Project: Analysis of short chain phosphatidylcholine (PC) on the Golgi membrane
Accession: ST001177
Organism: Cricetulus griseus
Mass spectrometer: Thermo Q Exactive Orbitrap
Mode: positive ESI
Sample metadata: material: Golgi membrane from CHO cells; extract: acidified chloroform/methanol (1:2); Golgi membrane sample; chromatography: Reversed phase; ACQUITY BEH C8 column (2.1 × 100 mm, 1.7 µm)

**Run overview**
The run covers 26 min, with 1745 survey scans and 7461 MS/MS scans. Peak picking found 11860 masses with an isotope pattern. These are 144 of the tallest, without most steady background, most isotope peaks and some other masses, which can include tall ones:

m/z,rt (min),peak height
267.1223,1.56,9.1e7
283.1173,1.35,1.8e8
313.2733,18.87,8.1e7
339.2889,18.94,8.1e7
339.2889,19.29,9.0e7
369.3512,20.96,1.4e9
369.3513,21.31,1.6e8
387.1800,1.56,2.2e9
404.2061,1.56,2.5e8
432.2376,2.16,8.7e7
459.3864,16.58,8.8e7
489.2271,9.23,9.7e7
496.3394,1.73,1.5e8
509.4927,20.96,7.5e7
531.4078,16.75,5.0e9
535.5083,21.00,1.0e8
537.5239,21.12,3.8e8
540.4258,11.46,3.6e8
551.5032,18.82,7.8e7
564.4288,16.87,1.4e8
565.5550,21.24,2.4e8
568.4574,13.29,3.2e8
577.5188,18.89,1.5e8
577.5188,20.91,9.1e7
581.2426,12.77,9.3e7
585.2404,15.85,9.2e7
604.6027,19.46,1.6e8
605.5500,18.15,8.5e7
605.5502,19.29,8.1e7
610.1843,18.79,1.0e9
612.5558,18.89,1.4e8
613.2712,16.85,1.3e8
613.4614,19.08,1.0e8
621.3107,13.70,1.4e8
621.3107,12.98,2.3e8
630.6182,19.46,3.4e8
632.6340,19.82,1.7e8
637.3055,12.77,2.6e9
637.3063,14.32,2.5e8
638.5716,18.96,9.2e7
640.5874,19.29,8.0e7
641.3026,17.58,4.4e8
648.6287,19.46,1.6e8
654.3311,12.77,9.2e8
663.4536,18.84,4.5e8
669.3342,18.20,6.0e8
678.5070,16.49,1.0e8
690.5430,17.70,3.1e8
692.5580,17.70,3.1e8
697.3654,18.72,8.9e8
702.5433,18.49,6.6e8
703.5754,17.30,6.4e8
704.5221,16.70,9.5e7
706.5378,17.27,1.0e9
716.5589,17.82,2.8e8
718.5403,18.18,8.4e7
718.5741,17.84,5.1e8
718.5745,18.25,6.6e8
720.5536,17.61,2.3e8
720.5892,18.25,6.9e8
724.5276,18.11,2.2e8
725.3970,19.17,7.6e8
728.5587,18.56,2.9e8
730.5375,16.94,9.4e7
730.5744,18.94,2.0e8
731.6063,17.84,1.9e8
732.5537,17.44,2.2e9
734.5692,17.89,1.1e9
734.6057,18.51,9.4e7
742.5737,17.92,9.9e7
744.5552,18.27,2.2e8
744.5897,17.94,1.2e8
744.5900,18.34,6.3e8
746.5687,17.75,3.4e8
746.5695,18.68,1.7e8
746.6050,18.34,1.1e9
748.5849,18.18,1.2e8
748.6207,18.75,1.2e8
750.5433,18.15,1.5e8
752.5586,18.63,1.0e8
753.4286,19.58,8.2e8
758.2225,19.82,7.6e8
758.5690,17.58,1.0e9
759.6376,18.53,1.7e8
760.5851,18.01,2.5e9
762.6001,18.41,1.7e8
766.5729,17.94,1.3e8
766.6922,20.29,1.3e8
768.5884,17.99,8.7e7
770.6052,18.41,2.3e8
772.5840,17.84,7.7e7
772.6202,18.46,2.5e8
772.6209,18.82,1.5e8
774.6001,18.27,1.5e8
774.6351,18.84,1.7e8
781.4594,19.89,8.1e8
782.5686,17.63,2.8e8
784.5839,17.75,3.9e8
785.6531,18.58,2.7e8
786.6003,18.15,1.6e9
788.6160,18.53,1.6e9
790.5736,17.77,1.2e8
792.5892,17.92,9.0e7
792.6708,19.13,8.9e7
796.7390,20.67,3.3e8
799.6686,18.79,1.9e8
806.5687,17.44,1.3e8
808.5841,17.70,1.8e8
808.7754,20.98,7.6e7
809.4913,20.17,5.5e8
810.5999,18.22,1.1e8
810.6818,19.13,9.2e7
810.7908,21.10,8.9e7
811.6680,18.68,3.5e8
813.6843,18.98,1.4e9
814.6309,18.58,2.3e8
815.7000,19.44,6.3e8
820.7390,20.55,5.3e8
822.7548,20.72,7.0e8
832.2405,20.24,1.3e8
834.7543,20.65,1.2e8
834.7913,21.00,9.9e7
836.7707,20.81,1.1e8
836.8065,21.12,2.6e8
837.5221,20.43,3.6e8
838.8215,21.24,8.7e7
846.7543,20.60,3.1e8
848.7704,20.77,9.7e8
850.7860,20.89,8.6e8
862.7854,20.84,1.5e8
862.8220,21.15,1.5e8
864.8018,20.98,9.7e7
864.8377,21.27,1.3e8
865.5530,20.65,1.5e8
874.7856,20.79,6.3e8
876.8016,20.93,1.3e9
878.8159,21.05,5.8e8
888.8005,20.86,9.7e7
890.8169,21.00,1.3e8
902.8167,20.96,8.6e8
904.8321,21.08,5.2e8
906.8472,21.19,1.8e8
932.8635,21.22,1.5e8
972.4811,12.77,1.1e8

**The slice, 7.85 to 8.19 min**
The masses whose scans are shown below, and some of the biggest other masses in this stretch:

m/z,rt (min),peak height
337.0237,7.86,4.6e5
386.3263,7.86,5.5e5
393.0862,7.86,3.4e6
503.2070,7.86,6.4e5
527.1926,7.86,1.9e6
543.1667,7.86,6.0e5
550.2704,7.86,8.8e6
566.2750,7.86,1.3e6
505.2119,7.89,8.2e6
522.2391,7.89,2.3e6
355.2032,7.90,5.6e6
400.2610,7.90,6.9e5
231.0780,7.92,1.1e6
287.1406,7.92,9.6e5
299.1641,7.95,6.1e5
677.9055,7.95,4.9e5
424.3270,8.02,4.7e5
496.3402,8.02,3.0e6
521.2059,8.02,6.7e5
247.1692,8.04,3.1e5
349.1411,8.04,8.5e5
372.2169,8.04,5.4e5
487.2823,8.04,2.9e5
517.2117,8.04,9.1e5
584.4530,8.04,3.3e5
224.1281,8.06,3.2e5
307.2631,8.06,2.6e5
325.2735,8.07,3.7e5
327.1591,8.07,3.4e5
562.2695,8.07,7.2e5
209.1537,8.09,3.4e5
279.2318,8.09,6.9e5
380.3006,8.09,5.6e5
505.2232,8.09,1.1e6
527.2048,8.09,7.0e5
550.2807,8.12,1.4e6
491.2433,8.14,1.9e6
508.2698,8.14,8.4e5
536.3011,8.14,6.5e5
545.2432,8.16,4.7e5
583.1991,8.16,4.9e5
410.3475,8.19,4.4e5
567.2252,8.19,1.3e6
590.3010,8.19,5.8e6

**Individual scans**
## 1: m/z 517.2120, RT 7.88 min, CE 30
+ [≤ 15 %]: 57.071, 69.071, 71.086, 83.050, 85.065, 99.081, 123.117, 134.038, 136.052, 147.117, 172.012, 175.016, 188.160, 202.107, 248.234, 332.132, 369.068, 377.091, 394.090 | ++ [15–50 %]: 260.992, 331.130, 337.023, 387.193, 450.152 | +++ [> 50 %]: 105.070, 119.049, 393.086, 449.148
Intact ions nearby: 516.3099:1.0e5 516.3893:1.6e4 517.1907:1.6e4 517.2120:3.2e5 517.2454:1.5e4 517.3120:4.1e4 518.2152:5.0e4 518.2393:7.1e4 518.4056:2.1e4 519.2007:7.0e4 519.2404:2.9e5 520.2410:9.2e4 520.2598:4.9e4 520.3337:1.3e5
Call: By mass alone: 105.070 C8H9+, 69.071 C5H9+.

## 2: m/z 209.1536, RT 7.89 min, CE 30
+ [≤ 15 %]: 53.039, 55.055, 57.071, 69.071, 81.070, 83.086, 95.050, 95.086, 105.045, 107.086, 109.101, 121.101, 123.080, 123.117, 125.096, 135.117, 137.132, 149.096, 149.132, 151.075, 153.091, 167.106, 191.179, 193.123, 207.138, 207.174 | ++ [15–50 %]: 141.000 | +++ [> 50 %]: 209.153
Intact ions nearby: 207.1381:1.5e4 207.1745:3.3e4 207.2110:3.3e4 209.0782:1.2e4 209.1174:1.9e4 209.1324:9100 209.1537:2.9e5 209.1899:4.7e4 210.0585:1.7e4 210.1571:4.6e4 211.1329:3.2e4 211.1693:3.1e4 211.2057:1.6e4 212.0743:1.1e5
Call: C13H21O2+; most likely C13H20O2 as [M+H]+. No structure assigned.
Peaks:
  53.039 = C4H5+
  55.055 = C4H7+
  57.071 = C4H9+
  69.071 = C5H9+
  81.070 = C6H9+
  83.086 = C6H11+
  95.050 = C6H7O+
  95.086 = C7H11+
  107.086 = C8H11+
  109.101 = C8H13+
  121.101 = C9H13+ (loss of C4H8O2)
  123.080 = C8H11O+ (loss of C5H10O)
  125.096 = C8H13O+ (loss of C5H8O)
  135.117 = C10H15+ (loss of C3H6O2)
  137.132 = C10H17+ (loss of C3H4O2)
  149.096 = C10H13O+ (loss of C3H8O)
  149.132 = C11H17+ (loss of C2H4O2)
  151.075 = C9H11O2+ (loss of C4H10)
  153.091 = C9H13O2+ (loss of C4H8)
  167.106 = C10H15O2+ (loss of C3H6)
  193.123 = C12H17O2+ (loss of CH4)
  209.153 = C13H21O2+ (precursor)

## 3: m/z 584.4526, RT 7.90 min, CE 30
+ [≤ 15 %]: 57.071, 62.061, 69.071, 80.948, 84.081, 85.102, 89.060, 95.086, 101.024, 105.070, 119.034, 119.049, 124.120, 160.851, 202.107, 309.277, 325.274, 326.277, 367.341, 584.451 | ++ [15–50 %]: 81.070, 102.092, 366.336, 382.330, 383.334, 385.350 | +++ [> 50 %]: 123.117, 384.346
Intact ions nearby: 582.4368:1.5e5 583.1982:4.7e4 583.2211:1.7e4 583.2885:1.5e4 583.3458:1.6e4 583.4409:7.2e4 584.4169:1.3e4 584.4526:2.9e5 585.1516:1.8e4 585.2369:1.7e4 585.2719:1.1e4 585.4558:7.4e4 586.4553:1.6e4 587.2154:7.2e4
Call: By mass alone: 102.092 C5H12NO+, 95.086 C7H11+, 89.060 C4H9O2+, 81.070 C6H9+.

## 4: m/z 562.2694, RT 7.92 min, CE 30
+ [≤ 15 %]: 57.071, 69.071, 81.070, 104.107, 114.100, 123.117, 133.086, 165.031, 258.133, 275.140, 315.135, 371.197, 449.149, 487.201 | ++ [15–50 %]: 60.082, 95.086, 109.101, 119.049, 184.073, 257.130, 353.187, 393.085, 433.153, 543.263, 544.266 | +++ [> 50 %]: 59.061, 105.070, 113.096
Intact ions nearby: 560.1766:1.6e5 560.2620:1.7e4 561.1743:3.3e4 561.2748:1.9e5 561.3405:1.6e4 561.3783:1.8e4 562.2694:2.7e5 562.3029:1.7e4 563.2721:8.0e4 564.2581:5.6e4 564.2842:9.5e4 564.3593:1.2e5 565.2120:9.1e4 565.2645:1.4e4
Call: By mass alone: 113.096 C7H13O+, 109.101 C8H13+, 105.070 C8H9+, 104.107 C5H14NO+, 95.086 C7H11+, 69.071 C5H9+.

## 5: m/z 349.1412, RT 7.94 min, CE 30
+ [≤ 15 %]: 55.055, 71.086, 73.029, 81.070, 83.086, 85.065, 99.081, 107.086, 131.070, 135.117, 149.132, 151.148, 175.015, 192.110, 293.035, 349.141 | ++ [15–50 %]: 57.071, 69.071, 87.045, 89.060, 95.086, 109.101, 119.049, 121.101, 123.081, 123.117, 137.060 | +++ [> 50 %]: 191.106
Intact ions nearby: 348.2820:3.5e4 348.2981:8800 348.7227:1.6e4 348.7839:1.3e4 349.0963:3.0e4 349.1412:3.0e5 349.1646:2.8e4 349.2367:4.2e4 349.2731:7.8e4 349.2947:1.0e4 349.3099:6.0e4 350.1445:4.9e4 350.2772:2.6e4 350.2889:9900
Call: Formula candidates: C20H22NaO4+, score 0.17. By mass alone: 151.148 C11H19+, 149.132 C11H17+, 135.117 C10H15+, 123.081 C8H11O+, 121.101 C9H13+, 109.101 C8H13+, 107.086 C8H11+, 99.081 C6H11O+, 95.086 C7H11+, 89.060 C4H9O2+, 87.045 C4H7O2+, 85.065 C5H9O+, 83.086 C6H11+, 81.070 C6H9+, 73.029 C3H5O2+, 71.086 C5H11+, 69.071 C5H9+.

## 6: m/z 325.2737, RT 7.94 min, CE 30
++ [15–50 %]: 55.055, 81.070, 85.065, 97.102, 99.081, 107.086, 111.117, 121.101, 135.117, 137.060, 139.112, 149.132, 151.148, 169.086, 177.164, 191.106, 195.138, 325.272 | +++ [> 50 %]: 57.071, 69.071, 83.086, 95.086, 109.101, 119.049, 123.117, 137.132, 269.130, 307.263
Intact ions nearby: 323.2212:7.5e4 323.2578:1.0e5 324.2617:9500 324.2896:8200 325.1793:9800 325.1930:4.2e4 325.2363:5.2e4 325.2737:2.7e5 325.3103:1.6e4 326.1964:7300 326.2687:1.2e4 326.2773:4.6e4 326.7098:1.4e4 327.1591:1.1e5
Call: Level 3: related to FA 16:1, with +C4H6O (+70.0419 Da). That gives C20H36O3 ([M+H]+). The link is tentative.
Peaks:
  55.055 = C4H7+
  57.071 = C4H9+
  69.071 = C5H9+
  81.070 = C6H9+
  83.086 = C6H11+
  85.065 = C5H9O+
  95.086 = C7H11+
  97.102 = C7H13+
  99.081 = C6H11O+
  107.086 = C8H11+
  109.101 = C8H13+
  111.117 = C8H15+
  121.101 = C9H13+
  135.117 = C10H15+
  137.132 = C10H17+
  139.112 = C9H15O+
  149.132 = C11H17+
  151.148 = C11H19+
  177.164 = C13H21+
  195.138 = C12H19O2+
  307.263 = C20H35O2+ (loss of H2O)
  325.272 = C20H37O3+ (precursor)

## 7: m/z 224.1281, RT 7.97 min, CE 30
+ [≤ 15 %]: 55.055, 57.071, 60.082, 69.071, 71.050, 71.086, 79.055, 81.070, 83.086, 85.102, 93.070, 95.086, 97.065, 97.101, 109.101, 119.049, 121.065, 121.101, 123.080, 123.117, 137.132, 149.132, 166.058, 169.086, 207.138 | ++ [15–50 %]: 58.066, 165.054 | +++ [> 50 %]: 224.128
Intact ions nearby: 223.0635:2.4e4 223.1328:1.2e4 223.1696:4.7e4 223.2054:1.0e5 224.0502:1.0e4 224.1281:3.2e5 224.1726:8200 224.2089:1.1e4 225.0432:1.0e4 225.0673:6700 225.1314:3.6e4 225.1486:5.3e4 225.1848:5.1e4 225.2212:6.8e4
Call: Composition C12H18NO3+; not identified further.
Peaks:
  55.055 = C4H7+
  57.071 = C4H9+
  58.066 = C3H8N+
  60.082 = C3H10N+
  69.071 = C5H9+
  71.050 = C4H7O+
  71.086 = C5H11+
  79.055 = C6H7+
  81.070 = C6H9+
  83.086 = C6H11+
  85.102 = C6H13+
  93.070 = C7H9+
  95.086 = C7H11+
  97.065 = C6H9O+
  97.101 = C7H13+
  109.101 = C8H13+
  119.049 = C8H7O+
  121.065 = C8H9O+
  121.101 = C9H13+
  123.080 = C8H11O+
  137.132 = C10H17+ (loss of C2HNO3)
  149.132 = C11H17+ (loss of CHNO3)
  165.054 = C9H9O3+ (loss of C3H9N)
  169.086 = C9H13O3+ (loss of C3H5N)
  224.128 = C12H18NO3+ (precursor)

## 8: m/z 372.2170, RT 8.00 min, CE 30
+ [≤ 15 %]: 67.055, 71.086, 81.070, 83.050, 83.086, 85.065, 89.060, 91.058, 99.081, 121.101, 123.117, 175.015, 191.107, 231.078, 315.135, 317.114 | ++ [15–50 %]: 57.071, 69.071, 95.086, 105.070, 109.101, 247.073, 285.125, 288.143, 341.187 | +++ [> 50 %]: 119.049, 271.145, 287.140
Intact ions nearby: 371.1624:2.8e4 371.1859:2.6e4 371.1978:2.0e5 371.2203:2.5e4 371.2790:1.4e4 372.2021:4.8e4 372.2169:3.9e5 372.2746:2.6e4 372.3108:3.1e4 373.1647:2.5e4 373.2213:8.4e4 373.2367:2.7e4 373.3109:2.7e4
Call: Tentative composition C22H30NO4+.
Peaks:
  57.071 = C4H9+
  67.055 = C5H7+
  69.071 = C5H9+
  71.086 = C5H11+
  81.070 = C6H9+
  83.050 = C5H7O+
  83.086 = C6H11+
  85.065 = C5H9O+
  95.086 = C7H11+
  99.081 = C6H11O+
  105.070 = C8H9+
  109.101 = C8H13+
  119.049 = C8H7O+
  121.101 = C9H13+
  191.107 = C12H15O2+

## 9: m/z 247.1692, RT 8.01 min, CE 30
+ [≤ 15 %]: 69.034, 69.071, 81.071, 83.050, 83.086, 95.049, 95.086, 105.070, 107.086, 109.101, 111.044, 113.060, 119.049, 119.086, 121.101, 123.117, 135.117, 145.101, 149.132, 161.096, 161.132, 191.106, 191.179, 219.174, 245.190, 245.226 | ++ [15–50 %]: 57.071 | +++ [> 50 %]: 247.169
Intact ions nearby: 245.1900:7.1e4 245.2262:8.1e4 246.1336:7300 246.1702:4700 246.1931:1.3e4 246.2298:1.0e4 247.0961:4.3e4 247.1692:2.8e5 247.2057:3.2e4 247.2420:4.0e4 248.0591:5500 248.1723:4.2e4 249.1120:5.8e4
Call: Composition C16H23O2+; not identified further.
Peaks:
  57.071 = C4H9+
  69.034 = C4H5O+
  69.071 = C5H9+
  81.071 = C6H9+
  83.050 = C5H7O+
  83.086 = C6H11+
  95.049 = C6H7O+
  95.086 = C7H11+
  105.070 = C8H9+
  107.086 = C8H11+
  109.101 = C8H13+
  111.044 = C6H7O2+
  113.060 = C6H9O2+
  119.049 = C8H7O+
  119.086 = C9H11+
  121.101 = C9H13+
  135.117 = C10H15+
  145.101 = C11H13+
  149.132 = C11H17+ (loss of C5H6O2)
  161.096 = C11H13O+ (loss of C5H10O)
  161.132 = C12H17+ (loss of C4H6O2)
  191.106 = C12H15O2+ (loss of C4H8)
  191.179 = C14H23+ (loss of C2O2)
  219.174 = C15H23O+ (loss of CO)
  247.169 = C16H23O2+ (precursor)

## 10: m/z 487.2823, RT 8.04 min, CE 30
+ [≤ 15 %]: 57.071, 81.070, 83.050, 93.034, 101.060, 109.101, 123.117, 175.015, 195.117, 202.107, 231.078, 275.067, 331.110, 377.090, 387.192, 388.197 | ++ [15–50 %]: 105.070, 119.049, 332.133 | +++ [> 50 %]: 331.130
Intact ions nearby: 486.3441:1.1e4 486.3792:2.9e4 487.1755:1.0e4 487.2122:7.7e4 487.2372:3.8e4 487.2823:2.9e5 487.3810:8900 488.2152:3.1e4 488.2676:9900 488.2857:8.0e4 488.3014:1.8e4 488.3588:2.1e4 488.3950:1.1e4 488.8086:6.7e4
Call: By mass alone: 105.070 C8H9+, 101.060 C5H9O2+, 93.034 C6H5O+, 83.050 C5H7O+, 81.070 C6H9+.

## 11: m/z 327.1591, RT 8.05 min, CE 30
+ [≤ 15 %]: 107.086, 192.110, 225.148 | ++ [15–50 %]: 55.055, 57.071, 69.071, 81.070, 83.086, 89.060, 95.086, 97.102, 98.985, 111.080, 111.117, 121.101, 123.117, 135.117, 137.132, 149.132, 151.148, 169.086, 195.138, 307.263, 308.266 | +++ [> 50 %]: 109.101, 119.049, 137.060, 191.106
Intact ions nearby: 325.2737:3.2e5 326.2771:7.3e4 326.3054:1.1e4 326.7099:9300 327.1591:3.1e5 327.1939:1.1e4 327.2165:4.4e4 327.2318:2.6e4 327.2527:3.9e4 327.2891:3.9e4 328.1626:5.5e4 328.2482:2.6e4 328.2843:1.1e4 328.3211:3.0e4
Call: C20H23O4+; most likely C20H22O4 as [M+H]+. No structure assigned. Likely class: Benzene and substituted derivatives.
Peaks:
  55.055 = C4H7+
  57.071 = C4H9+
  69.071 = C5H9+
  81.070 = C6H9+
  83.086 = C6H11+
  95.086 = C7H11+
  97.102 = C7H13+
  107.086 = C8H11+
  109.101 = C8H13+
  111.080 = C7H11O+
  111.117 = C8H15+
  119.049 = C8H7O+
  121.101 = C9H13+
  135.117 = C10H15+
  137.060 = C8H9O2+
  137.132 = C10H17+
  149.132 = C11H17+
  169.086 = C9H13O3+
  191.106 = C12H15O2+
  195.138 = C12H19O2+

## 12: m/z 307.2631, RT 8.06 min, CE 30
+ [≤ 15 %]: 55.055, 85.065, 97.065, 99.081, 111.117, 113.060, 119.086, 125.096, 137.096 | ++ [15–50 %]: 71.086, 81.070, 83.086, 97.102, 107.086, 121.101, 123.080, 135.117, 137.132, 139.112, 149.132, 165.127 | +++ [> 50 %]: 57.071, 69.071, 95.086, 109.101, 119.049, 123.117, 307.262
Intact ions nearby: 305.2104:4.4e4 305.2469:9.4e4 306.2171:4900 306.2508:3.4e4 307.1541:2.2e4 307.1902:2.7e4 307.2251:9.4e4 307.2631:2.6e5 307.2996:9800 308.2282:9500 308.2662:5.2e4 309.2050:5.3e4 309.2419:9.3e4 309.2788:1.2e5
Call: Composition C20H35O2+; not identified further.
Peaks:
  55.055 = C4H7+
  57.071 = C4H9+
  69.071 = C5H9+
  71.086 = C5H11+
  81.070 = C6H9+
  83.086 = C6H11+
  85.065 = C5H9O+
  95.086 = C7H11+
  97.065 = C6H9O+
  97.102 = C7H13+
  99.081 = C6H11O+
  107.086 = C8H11+
  109.101 = C8H13+
  111.117 = C8H15+
  113.060 = C6H9O2+
  119.049 = C8H7O+
  119.086 = C9H11+
  121.101 = C9H13+
  123.080 = C8H11O+
  125.096 = C8H13O+
  135.117 = C10H15+
  137.096 = C9H13O+
  137.132 = C10H17+
  139.112 = C9H15O+
  149.132 = C11H17+
  165.127 = C11H17O+
  307.262 = C20H35O2+ (precursor)

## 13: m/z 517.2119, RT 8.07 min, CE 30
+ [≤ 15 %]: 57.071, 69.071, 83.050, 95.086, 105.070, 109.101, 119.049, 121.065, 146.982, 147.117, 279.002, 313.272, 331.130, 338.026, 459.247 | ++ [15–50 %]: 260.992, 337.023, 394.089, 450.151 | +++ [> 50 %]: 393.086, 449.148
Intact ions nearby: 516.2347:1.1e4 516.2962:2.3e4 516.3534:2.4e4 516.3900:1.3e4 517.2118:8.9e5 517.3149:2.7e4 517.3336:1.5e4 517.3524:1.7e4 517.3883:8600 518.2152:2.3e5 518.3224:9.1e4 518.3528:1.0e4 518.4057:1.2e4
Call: By mass alone: 105.070 C8H9+, 83.050 C5H7O+, 69.071 C5H9+.

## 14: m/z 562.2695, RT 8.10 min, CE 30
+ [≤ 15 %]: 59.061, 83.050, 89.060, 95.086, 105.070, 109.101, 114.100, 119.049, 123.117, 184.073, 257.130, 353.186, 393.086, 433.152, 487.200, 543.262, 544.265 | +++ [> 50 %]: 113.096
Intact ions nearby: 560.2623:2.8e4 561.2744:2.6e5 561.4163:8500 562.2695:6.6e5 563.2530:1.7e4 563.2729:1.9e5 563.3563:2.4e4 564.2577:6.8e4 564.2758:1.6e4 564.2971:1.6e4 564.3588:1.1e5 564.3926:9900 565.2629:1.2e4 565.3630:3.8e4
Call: By mass alone: 113.096 C7H13O+, 109.101 C8H13+, 105.070 C8H9+, 95.086 C7H11+.

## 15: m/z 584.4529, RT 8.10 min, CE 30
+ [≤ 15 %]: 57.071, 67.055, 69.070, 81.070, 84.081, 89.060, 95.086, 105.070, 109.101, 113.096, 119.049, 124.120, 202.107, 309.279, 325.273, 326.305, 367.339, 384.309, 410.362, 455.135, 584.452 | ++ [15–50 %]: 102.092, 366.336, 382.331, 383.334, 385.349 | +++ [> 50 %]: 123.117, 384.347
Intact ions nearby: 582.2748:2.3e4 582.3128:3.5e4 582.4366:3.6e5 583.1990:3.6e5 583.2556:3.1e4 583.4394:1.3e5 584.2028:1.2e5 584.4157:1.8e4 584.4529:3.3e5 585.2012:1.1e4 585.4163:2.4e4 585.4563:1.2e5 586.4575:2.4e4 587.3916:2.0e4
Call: Formula candidates: C33H62NO7+, score 0.47. By mass alone: 102.092 C5H12NO+, 95.086 C7H11+, 81.070 C6H9+.

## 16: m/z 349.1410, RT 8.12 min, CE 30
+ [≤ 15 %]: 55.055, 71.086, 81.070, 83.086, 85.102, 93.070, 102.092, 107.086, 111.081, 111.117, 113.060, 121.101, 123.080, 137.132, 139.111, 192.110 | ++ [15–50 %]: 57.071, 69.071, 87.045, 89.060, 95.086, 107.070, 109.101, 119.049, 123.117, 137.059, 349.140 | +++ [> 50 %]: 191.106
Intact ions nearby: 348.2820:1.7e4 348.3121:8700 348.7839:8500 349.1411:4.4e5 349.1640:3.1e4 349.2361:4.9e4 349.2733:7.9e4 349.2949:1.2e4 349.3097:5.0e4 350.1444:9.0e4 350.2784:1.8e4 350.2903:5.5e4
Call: Elutes with scan 11, and together they fit one molecule, C20H22O4, as [M+H]+ there and [M+Na]+ here. The ion is then C20H22NaO4+.
Peaks:
  55.055 = C4H7+
  57.071 = C4H9+
  69.071 = C5H9+
  71.086 = C5H11+
  81.070 = C6H9+
  83.086 = C6H11+
  85.102 = C6H13+
  87.045 = C4H7O2+
  93.070 = C7H9+
  95.086 = C7H11+
  107.070 = C4H11O3+
  107.086 = C8H11+
  109.101 = C8H13+
  111.081 = C7H11O+
  111.117 = C8H15+
  113.060 = C6H9O2+
  119.049 = C8H7O+
  121.101 = C9H13+
  123.080 = C8H11O+
  137.059 = C8H9O2+
  137.132 = C10H17+
  139.111 = C9H15O+
  191.106 = C12H15O2+
  349.140 = C20H22NaO4+ (precursor)

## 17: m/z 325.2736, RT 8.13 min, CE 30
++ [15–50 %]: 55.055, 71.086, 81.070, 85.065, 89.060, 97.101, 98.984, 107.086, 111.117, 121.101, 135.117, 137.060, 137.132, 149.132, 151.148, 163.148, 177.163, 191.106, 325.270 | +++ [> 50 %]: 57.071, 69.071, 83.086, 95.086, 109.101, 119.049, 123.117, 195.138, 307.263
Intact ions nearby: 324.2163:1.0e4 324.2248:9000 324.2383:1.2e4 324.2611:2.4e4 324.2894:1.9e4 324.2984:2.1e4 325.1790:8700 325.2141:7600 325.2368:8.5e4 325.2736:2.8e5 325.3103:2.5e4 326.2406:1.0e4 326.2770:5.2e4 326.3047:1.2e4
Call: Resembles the [M+H]+ spectrum of FA 16:1 (m/z 255.2319); the precursor differs by +C4H6O. Ion C20H37O3+, neutral C20H36O3. The link is tentative.
Peaks:
  55.055 = C4H7+
  57.071 = C4H9+
  69.071 = C5H9+
  71.086 = C5H11+
  81.070 = C6H9+
  83.086 = C6H11+
  85.065 = C5H9O+
  95.086 = C7H11+
  97.101 = C7H13+
  107.086 = C8H11+
  109.101 = C8H13+
  111.117 = C8H15+
  121.101 = C9H13+
  135.117 = C10H15+
  137.132 = C10H17+
  149.132 = C11H17+
  151.148 = C11H19+
  163.148 = C12H19+
  177.163 = C13H21+
  195.138 = C12H19O2+

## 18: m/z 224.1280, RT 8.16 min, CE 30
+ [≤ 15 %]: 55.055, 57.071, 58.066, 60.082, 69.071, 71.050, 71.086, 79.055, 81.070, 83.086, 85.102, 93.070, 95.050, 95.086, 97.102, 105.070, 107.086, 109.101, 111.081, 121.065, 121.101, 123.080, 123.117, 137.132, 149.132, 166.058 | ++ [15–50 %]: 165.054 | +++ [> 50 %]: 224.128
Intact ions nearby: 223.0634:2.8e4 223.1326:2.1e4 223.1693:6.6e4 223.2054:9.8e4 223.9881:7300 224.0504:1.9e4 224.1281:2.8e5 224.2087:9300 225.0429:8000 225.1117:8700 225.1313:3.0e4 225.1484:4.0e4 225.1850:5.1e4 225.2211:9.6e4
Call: Composition C12H18NO3+; not identified further.
Peaks:
  55.055 = C4H7+
  57.071 = C4H9+
  58.066 = C3H8N+
  60.082 = C3H10N+
  69.071 = C5H9+
  71.050 = C4H7O+
  71.086 = C5H11+
  79.055 = C6H7+
  81.070 = C6H9+
  83.086 = C6H11+
  85.102 = C6H13+
  93.070 = C7H9+
  95.050 = C6H7O+
  95.086 = C7H11+
  97.102 = C7H13+
  105.070 = C8H9+
  107.086 = C8H11+
  109.101 = C8H13+
  111.081 = C7H11O+
  121.065 = C8H9O+
  121.101 = C9H13+
  123.080 = C8H11O+
  137.132 = C10H17+ (loss of C2HNO3)
  149.132 = C11H17+ (loss of CHNO3)
  165.054 = C9H9O3+ (loss of C3H9N)
  224.128 = C12H18NO3+ (precursor)

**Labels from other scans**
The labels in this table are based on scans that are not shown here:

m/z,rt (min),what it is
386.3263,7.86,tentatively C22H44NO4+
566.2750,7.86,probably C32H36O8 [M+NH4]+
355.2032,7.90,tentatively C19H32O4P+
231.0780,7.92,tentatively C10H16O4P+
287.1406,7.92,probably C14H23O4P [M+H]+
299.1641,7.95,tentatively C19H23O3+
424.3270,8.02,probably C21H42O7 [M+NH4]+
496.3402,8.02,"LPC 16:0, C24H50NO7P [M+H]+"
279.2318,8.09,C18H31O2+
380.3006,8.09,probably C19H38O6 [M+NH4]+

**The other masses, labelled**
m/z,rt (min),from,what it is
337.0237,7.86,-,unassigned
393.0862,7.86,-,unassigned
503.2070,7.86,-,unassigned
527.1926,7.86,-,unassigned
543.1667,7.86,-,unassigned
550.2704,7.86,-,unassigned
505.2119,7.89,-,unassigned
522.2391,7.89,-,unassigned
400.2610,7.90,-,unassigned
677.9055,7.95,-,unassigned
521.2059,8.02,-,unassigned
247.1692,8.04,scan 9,C16H23O2+
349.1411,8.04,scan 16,probably C20H22O4 [M+Na]+
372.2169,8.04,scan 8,tentatively C22H30NO4+
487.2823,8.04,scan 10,unassigned
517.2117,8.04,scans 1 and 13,unassigned
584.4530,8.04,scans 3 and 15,unassigned
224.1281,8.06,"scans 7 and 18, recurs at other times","C12H18NO3+ (perhaps background, or a peak's tail)"
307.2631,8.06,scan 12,C20H35O2+
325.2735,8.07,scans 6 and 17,probably C20H36O3 [M+H]+
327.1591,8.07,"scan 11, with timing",probably [M+H]+ of the molecule that gives 349.1411 (C20H22O4)
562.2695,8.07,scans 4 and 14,unassigned
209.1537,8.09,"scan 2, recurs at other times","probably C13H20O2 [M+H]+ (perhaps background, or a peak's tail)"
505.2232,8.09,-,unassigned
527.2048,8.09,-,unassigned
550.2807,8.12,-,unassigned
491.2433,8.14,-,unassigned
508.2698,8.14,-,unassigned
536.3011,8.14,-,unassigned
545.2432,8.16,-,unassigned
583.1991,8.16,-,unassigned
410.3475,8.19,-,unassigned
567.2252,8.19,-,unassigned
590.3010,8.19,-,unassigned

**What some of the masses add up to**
- At 8.04 min, 2 masses probably come from one molecule, C20H22O4: 349.1411 [M+Na]+ and 327.1591 [M+H]+.